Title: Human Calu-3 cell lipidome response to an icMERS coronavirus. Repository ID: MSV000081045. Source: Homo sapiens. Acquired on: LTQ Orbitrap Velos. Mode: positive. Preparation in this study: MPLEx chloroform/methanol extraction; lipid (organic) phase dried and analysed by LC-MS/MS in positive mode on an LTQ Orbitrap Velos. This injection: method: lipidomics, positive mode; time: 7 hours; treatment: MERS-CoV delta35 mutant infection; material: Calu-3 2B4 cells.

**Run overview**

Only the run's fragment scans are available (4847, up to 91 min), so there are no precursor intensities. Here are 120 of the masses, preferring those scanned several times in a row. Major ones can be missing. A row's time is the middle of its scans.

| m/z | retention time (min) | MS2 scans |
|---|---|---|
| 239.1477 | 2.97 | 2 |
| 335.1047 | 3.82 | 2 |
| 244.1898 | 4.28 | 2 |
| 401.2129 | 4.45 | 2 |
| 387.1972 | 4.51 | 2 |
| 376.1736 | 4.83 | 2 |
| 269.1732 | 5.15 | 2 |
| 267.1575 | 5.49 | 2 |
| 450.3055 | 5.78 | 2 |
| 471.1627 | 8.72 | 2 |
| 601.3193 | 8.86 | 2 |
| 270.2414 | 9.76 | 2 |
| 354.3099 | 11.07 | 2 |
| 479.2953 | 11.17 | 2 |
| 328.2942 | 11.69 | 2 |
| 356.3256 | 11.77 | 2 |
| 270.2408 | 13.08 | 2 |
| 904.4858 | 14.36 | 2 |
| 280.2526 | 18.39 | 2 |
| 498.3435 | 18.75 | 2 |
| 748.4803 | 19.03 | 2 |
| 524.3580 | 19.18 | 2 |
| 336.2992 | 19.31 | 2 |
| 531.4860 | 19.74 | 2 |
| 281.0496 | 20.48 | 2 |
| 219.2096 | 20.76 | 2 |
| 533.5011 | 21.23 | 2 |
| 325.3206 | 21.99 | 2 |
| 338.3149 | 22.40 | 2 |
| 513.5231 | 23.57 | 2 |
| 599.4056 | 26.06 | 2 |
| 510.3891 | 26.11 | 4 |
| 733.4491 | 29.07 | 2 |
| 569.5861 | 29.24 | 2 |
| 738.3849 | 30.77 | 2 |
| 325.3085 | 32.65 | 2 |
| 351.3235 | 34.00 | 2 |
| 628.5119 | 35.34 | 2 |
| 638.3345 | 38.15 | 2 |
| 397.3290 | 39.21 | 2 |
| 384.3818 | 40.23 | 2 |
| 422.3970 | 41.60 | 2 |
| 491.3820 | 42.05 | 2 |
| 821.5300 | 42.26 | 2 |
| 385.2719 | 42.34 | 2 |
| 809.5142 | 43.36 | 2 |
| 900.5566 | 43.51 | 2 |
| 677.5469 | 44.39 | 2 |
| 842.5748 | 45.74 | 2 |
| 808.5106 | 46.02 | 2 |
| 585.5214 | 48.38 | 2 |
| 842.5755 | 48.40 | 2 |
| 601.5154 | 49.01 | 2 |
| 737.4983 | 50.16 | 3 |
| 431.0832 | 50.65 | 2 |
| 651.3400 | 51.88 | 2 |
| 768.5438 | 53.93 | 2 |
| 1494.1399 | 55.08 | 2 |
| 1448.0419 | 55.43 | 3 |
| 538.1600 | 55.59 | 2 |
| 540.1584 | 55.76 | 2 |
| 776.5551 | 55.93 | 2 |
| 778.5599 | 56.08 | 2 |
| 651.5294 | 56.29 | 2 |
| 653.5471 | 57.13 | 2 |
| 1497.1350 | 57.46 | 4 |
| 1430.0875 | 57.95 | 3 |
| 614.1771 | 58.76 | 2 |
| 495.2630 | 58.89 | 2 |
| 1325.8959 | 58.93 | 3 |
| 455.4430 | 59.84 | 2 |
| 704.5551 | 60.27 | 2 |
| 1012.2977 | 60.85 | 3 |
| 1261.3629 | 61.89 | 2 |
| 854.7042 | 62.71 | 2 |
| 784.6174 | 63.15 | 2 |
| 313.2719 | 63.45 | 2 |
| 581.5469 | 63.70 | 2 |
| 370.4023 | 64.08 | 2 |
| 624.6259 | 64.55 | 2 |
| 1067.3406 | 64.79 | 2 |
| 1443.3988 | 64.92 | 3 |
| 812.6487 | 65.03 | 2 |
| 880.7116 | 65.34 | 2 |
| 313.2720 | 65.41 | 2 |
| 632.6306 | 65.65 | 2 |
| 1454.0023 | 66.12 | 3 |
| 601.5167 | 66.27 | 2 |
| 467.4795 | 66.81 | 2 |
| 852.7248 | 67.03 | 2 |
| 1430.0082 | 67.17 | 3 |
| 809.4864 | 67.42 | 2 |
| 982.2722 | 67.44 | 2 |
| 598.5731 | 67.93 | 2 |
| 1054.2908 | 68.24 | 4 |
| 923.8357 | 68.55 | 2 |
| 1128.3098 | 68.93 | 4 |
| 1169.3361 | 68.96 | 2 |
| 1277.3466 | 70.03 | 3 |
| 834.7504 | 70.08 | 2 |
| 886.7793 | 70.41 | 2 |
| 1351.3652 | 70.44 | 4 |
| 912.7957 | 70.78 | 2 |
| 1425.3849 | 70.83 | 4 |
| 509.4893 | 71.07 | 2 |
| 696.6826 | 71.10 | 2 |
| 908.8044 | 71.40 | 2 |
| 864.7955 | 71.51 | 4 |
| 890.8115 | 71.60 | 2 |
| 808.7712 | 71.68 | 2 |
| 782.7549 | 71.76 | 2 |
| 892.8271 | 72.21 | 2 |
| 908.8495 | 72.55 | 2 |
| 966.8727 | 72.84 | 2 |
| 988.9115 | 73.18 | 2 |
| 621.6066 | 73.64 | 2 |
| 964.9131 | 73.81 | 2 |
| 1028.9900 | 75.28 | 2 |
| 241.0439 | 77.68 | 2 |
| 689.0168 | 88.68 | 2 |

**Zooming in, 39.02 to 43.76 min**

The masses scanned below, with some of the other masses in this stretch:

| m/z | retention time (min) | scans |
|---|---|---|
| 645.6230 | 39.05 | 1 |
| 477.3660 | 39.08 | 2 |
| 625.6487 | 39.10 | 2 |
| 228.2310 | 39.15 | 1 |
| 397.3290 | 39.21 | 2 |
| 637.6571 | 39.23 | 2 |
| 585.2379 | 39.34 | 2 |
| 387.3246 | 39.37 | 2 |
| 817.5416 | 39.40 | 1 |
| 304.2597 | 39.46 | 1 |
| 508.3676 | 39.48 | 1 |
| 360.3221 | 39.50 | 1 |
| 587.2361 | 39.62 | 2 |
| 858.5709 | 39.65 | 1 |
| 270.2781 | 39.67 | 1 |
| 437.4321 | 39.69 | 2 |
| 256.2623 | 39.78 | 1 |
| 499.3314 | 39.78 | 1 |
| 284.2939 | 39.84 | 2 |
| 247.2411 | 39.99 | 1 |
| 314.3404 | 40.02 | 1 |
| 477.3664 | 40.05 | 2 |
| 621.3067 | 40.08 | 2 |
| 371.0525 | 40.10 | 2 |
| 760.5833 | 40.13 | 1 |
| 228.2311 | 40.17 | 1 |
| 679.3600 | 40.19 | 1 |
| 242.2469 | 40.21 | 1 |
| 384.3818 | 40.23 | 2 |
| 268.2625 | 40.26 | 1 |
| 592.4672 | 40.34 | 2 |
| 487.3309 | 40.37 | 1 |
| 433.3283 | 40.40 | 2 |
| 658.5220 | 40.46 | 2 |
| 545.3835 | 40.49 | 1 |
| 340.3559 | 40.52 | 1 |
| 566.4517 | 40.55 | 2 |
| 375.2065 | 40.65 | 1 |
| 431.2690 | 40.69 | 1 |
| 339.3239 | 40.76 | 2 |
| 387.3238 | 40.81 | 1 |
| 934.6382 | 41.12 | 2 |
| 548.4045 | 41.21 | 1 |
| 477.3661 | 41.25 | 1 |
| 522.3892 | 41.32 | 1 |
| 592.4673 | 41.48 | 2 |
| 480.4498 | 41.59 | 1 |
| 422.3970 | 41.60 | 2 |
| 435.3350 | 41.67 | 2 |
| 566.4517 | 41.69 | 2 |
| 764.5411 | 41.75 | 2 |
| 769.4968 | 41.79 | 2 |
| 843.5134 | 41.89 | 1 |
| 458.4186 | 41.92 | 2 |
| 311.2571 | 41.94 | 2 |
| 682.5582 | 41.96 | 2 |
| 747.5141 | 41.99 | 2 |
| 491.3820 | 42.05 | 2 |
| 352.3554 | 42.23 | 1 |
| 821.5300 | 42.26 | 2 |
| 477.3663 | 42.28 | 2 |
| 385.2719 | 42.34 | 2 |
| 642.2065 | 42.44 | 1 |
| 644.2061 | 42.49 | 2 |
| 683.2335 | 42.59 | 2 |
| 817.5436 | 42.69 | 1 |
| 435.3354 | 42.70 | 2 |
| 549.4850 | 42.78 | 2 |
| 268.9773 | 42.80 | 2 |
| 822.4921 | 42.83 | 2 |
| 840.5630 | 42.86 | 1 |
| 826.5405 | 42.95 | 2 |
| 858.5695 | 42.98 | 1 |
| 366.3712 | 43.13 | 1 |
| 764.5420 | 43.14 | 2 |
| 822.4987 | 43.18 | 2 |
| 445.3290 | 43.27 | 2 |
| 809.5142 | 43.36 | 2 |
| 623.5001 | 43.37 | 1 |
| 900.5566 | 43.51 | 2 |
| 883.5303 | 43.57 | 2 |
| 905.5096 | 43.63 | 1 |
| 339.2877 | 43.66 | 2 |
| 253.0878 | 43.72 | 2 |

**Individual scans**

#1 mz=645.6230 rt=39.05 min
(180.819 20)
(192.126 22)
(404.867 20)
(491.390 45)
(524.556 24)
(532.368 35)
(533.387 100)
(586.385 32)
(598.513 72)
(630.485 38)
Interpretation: The ion is C40H82N2NaO2+. This ion alone may not settle the call.

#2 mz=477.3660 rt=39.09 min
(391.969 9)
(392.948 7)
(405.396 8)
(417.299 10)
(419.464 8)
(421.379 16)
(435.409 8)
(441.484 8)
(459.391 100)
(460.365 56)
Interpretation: Ion formula probably C28H49N2O4+. A better scan would help confirm this.

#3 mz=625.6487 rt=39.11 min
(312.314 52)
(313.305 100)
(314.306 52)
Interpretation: Ion formula probably C40H83N2O2+. The selected precursor is its M+2 isotope peak. Confidence 0.58.

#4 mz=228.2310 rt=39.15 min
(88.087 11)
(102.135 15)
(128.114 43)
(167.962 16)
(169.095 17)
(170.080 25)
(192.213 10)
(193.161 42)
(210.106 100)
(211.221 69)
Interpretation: Ion formula probably C14H30NO+. Some main peaks are unassigned, so the spectrum may be mixed.

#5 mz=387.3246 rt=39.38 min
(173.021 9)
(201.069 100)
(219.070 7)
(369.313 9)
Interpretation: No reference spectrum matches. Candidate ion formulas, none certain: C26H43O2+ 0.93.

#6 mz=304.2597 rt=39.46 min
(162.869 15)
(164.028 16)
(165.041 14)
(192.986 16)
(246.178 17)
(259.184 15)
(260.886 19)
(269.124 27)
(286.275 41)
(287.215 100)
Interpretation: The ion is C18H35NNaO+. This ion alone may not settle the call. Some main peaks are unassigned, so the spectrum may be mixed.

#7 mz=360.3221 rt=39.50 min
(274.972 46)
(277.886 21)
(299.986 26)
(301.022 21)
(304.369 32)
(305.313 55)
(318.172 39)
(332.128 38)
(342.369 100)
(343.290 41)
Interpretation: The ion is C22H43NNaO+. This ion alone may not settle the call.

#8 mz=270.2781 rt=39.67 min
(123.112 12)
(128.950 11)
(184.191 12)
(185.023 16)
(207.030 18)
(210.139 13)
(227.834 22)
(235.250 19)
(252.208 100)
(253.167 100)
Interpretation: Ion formula probably C17H36NO+. A better scan would help confirm this. Some main peaks are unassigned, so the spectrum may be mixed.

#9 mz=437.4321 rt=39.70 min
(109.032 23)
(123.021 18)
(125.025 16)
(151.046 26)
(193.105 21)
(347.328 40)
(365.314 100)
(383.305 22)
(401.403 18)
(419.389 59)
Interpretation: Ion formula probably C29H57O2+. A better scan would help confirm this. Some main peaks are unassigned, so the spectrum may be mixed.

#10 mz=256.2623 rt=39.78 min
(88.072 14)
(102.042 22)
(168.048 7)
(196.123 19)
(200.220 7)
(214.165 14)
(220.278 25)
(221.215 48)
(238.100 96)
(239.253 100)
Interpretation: Ion formula probably C16H34NO+. A better scan would help confirm this. Some main peaks are unassigned, so the spectrum may be mixed.

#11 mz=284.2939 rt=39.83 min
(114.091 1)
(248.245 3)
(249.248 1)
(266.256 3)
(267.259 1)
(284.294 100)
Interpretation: Ion formula probably C18H38NO+.

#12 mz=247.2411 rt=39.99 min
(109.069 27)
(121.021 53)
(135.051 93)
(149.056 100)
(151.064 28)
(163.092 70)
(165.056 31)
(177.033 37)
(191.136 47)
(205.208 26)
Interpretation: The ion is C18H31+. A better scan would help confirm this. Some main peaks are unassigned, so the spectrum may be mixed.

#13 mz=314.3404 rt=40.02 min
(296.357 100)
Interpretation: Ion formula probably C20H44NO+. A better scan would help confirm this.

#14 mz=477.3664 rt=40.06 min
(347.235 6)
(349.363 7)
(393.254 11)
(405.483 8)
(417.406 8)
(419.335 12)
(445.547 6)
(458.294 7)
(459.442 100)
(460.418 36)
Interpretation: Ion formula probably C28H49N2O4+. A better scan would help confirm this.

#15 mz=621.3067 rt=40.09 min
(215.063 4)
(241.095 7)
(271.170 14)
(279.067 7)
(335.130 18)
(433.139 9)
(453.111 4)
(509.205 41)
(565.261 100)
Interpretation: The ion is C33H51O7P2+. A better scan would help confirm this.

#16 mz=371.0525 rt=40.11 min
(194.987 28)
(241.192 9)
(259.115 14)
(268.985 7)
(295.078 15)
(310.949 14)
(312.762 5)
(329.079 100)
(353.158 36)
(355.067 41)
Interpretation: Reads as metal adduct ion. A better scan would help confirm this. Confidence 0.76.

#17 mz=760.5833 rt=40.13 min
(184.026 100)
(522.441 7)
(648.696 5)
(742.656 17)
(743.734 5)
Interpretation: Ion formula probably C42H83NO8P+. A better scan would help confirm this. Some main peaks are unassigned, so the spectrum may be mixed.

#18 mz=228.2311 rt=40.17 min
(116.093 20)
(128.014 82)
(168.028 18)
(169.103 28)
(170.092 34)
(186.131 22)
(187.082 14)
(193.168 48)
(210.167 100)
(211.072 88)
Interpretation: Ion formula probably C14H30NO+. Some main peaks are unassigned, so the spectrum may be mixed.

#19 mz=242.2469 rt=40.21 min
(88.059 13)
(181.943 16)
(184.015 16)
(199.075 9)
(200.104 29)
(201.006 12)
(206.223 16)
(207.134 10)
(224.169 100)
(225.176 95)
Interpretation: Ion formula probably C15H32NO+. A better scan would help confirm this. Some main peaks are unassigned, so the spectrum may be mixed.

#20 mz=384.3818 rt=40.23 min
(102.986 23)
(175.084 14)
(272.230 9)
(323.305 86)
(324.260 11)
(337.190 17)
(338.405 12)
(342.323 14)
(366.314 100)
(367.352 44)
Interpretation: Ion formula probably C24H50NO2+. Some main peaks are unassigned, so the spectrum may be mixed.

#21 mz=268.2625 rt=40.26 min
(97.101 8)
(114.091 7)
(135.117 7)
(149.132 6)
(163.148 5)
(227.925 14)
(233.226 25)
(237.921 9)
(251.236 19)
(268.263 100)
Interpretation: Tentatively the lipid FA 17:1 amide (C17H33NO, [M+H]+). Confidence 0.74.
Assigned peaks:
  97.101 C7H13+
  114.091 C6H12NO+
  135.117 C10H15+
  233.226 C17H29+ (H2O + NH3 lost)
  251.236 C17H31O+ (NH3 lost)
  268.263 C17H34NO+ (precursor)

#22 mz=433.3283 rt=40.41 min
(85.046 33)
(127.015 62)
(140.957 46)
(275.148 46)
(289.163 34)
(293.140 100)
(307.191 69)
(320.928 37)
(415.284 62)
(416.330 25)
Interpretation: Ion formula probably C27H45O4+. Some main peaks are unassigned, so the spectrum may be mixed.

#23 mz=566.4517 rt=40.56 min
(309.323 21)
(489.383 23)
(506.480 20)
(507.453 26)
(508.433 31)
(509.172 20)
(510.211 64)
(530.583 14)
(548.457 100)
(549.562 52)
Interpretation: The ion is C30H65NO6P+. A better scan would help confirm this.

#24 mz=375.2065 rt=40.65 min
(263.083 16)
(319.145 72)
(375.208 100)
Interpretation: Ion formula probably C22H32O3P+. Confidence 0.64.
Assigned peaks:
  263.083 C14H16O3P+
  319.145 C18H24O3P+ (C4H8 lost)
  375.208 C22H32O3P+ (precursor)
Structure candidates for C22H31O3P [M+H]+, most likely first:
  bis(2-tert-butyl-4-methylphenyl) hydrogen phosphite, Cc1ccc(OP(O)Oc2ccc(C)cc2C(C)(C)C)c(C(C)(C)C)c1: 7%
  bis(4-tert-butyl-2-methylphenyl) hydrogen phosphite, Cc1cc(C(C)(C)C)ccc1OP(O)Oc1ccc(C(C)(C)C)cc1C: 5%
  none of these: 88%

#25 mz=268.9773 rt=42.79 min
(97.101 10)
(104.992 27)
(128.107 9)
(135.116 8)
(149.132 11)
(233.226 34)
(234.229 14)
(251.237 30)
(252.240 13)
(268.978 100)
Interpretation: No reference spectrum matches. No confident formula.

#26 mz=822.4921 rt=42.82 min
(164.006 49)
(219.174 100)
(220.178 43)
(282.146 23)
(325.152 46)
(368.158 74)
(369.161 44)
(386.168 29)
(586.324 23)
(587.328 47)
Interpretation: Ion formula probably C44H72NO13+. A better scan would help confirm this.

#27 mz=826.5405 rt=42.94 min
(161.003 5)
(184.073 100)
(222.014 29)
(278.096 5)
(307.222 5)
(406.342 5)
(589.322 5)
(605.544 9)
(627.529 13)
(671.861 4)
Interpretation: Ion formula probably C41H81NO13P+. This ion alone may not settle the call. Confidence 0.65.
Assigned peaks:
  184.073 C5H15NO4P+
  278.096 C21H12N+

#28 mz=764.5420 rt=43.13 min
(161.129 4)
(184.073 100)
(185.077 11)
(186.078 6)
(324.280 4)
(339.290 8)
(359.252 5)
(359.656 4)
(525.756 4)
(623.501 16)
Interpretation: Ion formula probably C40H79NO10P+. A better scan would help confirm this. Confidence 0.65.
Assigned peaks:
  184.073 C5H15NO4P+
  339.290 C21H39O3+
  623.501 C34H72O7P+

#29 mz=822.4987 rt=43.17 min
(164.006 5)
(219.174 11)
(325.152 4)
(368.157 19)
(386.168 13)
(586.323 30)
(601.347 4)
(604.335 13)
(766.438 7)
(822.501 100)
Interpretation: Likely formula C48H69N3O7 ([M+Na]+, ion C48H69N3NaO7+). Confidence 0.89.
Assigned peaks:
  164.006 C4H3N3NaO3+
  219.174 C15H23O+
  325.152 C17H22N2NaO3+
  368.157 C18H23N3NaO4+
  386.168 C18H25N3NaO5+
  586.323 C33H45N3NaO5+
  604.335 C33H47N3NaO6+
  766.438 C44H61N3NaO7+ (C4H8 lost)
  822.501 C48H69N3NaO7+ (precursor)
Structure candidates for C48H69N3O7 [M+Na]+, most likely first:
  CC(C)(C)c1cc(Cn2c(=O)n(Cc3cc(C(C)(C)C)c(O)c(C(C)(C)C)c3)c(=O)n(Cc3cc(C(C)(C)C)c(O)c(C(C)(C)CO)c3)c2=O)cc(C(C)(C)C)c1O (in silico): 7%
  CC(C)(C)c1cc(Cn2c(=O)n(Cc3cc(C(C)(C)C)c(O)c(C(C)(C)C)c3)c(=O)n(C(O)c3cc(C(C)(C)C)c(O)c(C(C)(C)C)c3)c2=O)cc(C(C)(C)C)c1O (in silico): 4%
  CC(C)(C)c1cc(Cn2c(=O)n(Cc3cc(C(C)(C)C)c(O)c(C(C)(C)C)c3)c(=O)n(Cc3cc(C(C)(C)C)c(O)c(C(C)(C)C)c3O)c2=O)cc(C(C)(C)C)c1O (in silico): 4%
  none of these: 85%

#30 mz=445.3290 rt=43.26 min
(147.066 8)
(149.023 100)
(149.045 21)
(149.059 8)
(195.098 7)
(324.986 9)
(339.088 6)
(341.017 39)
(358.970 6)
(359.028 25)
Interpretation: Reads as siloxane background ion. Confidence 0.95.

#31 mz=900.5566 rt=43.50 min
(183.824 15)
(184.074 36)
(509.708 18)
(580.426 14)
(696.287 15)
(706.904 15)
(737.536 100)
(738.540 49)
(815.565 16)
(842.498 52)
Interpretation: Ion formula probably C47H83NO13P+. Confidence 0.86. Class: Glycerophospholipids. This ion alone may not settle the call.
Assigned peaks:
  184.074 C5H15NO4P+
  580.426 C34H61O5P+•
  737.536 C46H73O7+
  815.565 C44H82NO10P+•

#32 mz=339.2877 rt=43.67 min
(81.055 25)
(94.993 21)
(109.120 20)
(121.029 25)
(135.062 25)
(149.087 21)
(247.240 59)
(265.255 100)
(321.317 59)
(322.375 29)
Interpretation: Ion formula probably C21H39O3+.

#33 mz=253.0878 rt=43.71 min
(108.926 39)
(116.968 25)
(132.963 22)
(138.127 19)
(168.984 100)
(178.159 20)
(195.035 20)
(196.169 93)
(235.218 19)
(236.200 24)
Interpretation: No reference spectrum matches. No confident formula.

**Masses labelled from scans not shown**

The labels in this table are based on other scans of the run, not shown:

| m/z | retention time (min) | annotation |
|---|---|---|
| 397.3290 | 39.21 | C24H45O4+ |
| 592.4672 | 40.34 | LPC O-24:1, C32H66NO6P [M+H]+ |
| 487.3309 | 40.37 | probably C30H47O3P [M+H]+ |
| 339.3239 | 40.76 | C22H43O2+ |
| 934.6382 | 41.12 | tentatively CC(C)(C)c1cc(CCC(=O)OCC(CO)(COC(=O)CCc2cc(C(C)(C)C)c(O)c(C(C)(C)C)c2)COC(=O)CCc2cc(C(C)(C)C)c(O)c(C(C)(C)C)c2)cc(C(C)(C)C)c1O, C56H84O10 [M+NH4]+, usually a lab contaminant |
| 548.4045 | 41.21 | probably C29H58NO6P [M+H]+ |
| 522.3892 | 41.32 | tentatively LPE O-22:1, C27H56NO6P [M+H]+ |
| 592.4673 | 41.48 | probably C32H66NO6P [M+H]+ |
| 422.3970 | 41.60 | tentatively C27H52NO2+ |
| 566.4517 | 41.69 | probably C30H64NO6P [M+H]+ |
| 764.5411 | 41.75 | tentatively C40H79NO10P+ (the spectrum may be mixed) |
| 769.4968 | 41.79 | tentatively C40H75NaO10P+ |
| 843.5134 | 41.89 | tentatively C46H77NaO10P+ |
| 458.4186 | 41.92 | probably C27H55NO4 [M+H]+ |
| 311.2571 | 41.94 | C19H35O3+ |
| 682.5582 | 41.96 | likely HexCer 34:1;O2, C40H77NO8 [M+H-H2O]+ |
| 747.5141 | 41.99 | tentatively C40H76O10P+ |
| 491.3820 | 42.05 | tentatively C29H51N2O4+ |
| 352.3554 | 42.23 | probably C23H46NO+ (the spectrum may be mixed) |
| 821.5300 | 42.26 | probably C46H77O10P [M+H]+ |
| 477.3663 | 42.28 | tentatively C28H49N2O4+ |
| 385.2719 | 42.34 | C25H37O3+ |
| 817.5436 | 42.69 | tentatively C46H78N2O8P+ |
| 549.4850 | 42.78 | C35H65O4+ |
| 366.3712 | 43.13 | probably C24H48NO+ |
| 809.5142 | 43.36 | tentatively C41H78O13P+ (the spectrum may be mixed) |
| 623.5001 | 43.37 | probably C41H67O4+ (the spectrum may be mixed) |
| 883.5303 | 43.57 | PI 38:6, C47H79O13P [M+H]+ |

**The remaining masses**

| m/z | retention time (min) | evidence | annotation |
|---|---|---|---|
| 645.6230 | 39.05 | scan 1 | probably C40H82N2NaO2+ |
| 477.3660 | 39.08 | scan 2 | tentatively C28H49N2O4+ |
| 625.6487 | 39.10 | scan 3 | perhaps an isotope peak of C40H83N2O2+ |
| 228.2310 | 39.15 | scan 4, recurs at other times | tentatively C14H30NO+ (the spectrum may be mixed) (perhaps background, or a peak's tail) |
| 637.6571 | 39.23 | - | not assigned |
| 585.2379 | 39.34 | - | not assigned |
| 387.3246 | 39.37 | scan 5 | not assigned |
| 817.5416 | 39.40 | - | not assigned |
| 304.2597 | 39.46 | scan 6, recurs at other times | probably C18H35NNaO+ (the spectrum may be mixed) (perhaps background, or a peak's tail) |
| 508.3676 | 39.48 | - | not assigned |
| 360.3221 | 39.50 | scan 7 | probably C22H43NNaO+ |
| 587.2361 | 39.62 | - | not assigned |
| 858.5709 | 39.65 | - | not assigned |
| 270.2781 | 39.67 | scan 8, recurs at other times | tentatively C17H36NO+ (the spectrum may be mixed) (perhaps background, or a peak's tail) |
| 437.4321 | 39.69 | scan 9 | tentatively C29H57O2+ (the spectrum may be mixed) |
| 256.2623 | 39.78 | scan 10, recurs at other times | tentatively C16H34NO+ (the spectrum may be mixed) (perhaps background, or a peak's tail) |
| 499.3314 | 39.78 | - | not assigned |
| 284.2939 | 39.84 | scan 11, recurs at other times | tentatively C18H38NO+ (perhaps background, or a peak's tail) |
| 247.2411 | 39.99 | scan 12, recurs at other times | probably C18H31+ (the spectrum may be mixed) (perhaps background, or a peak's tail) |
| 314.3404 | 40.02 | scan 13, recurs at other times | tentatively C20H44NO+ (perhaps background, or a peak's tail) |
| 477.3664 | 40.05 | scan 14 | tentatively C28H49N2O4+ |
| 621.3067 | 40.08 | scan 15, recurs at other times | probably C33H51O7P2+ (perhaps background, or a peak's tail) |
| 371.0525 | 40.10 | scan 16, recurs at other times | probably a metal adduct ion (perhaps background, or a peak's tail) |
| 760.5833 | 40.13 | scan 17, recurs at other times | tentatively C42H83NO8P+ (the spectrum may be mixed) (perhaps background, or a peak's tail) |
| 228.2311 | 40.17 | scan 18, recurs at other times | tentatively C14H30NO+ (the spectrum may be mixed) (perhaps background, or a peak's tail) |
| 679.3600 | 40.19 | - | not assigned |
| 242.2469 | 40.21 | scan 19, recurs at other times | tentatively C15H32NO+ (the spectrum may be mixed) (perhaps background, or a peak's tail) |
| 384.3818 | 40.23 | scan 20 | tentatively C24H50NO2+ (the spectrum may be mixed) |
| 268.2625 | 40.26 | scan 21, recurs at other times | tentatively FA 17:1 amide, C17H33NO [M+H]+, usually a lab contaminant (perhaps background, or a peak's tail) |
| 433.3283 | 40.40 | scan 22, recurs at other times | tentatively C27H45O4+ (the spectrum may be mixed) (perhaps background, or a peak's tail) |
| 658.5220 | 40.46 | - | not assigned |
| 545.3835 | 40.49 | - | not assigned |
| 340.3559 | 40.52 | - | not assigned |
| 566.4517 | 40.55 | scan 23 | probably C30H65NO6P+ |
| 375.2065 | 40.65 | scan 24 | tentatively C22H32O3P+ |
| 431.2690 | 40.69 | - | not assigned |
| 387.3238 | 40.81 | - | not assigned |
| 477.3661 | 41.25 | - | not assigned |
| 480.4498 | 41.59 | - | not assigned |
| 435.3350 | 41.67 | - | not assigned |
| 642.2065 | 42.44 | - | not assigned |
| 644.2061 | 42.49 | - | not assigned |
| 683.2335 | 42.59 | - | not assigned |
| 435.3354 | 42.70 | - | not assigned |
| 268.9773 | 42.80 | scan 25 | not assigned |
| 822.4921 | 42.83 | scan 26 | tentatively C44H72NO13+ |
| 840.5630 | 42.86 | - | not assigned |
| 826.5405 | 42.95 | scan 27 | tentatively C41H81NO13P+ |
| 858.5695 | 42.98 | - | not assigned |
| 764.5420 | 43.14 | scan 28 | tentatively C40H79NO10P+ |
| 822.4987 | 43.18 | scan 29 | probably C48H69N3O7 [M+Na]+ |
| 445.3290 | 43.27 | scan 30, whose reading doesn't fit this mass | not assigned |
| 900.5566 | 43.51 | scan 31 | tentatively C47H83NO13P+ |
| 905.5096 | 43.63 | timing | probably [M+Na]+ of the molecule that gives 883.5303 (PI 38:6) |
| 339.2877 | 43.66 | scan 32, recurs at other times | tentatively C21H39O3+ (perhaps background, or a peak's tail) |
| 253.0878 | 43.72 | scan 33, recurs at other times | not assigned (perhaps background, or a peak's tail) |

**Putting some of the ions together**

- At 43.57 min, 2 masses probably come from one molecule, PI 38:6 (C47H79O13P): 883.5303 [M+H]+ and 905.5096 [M+Na]+.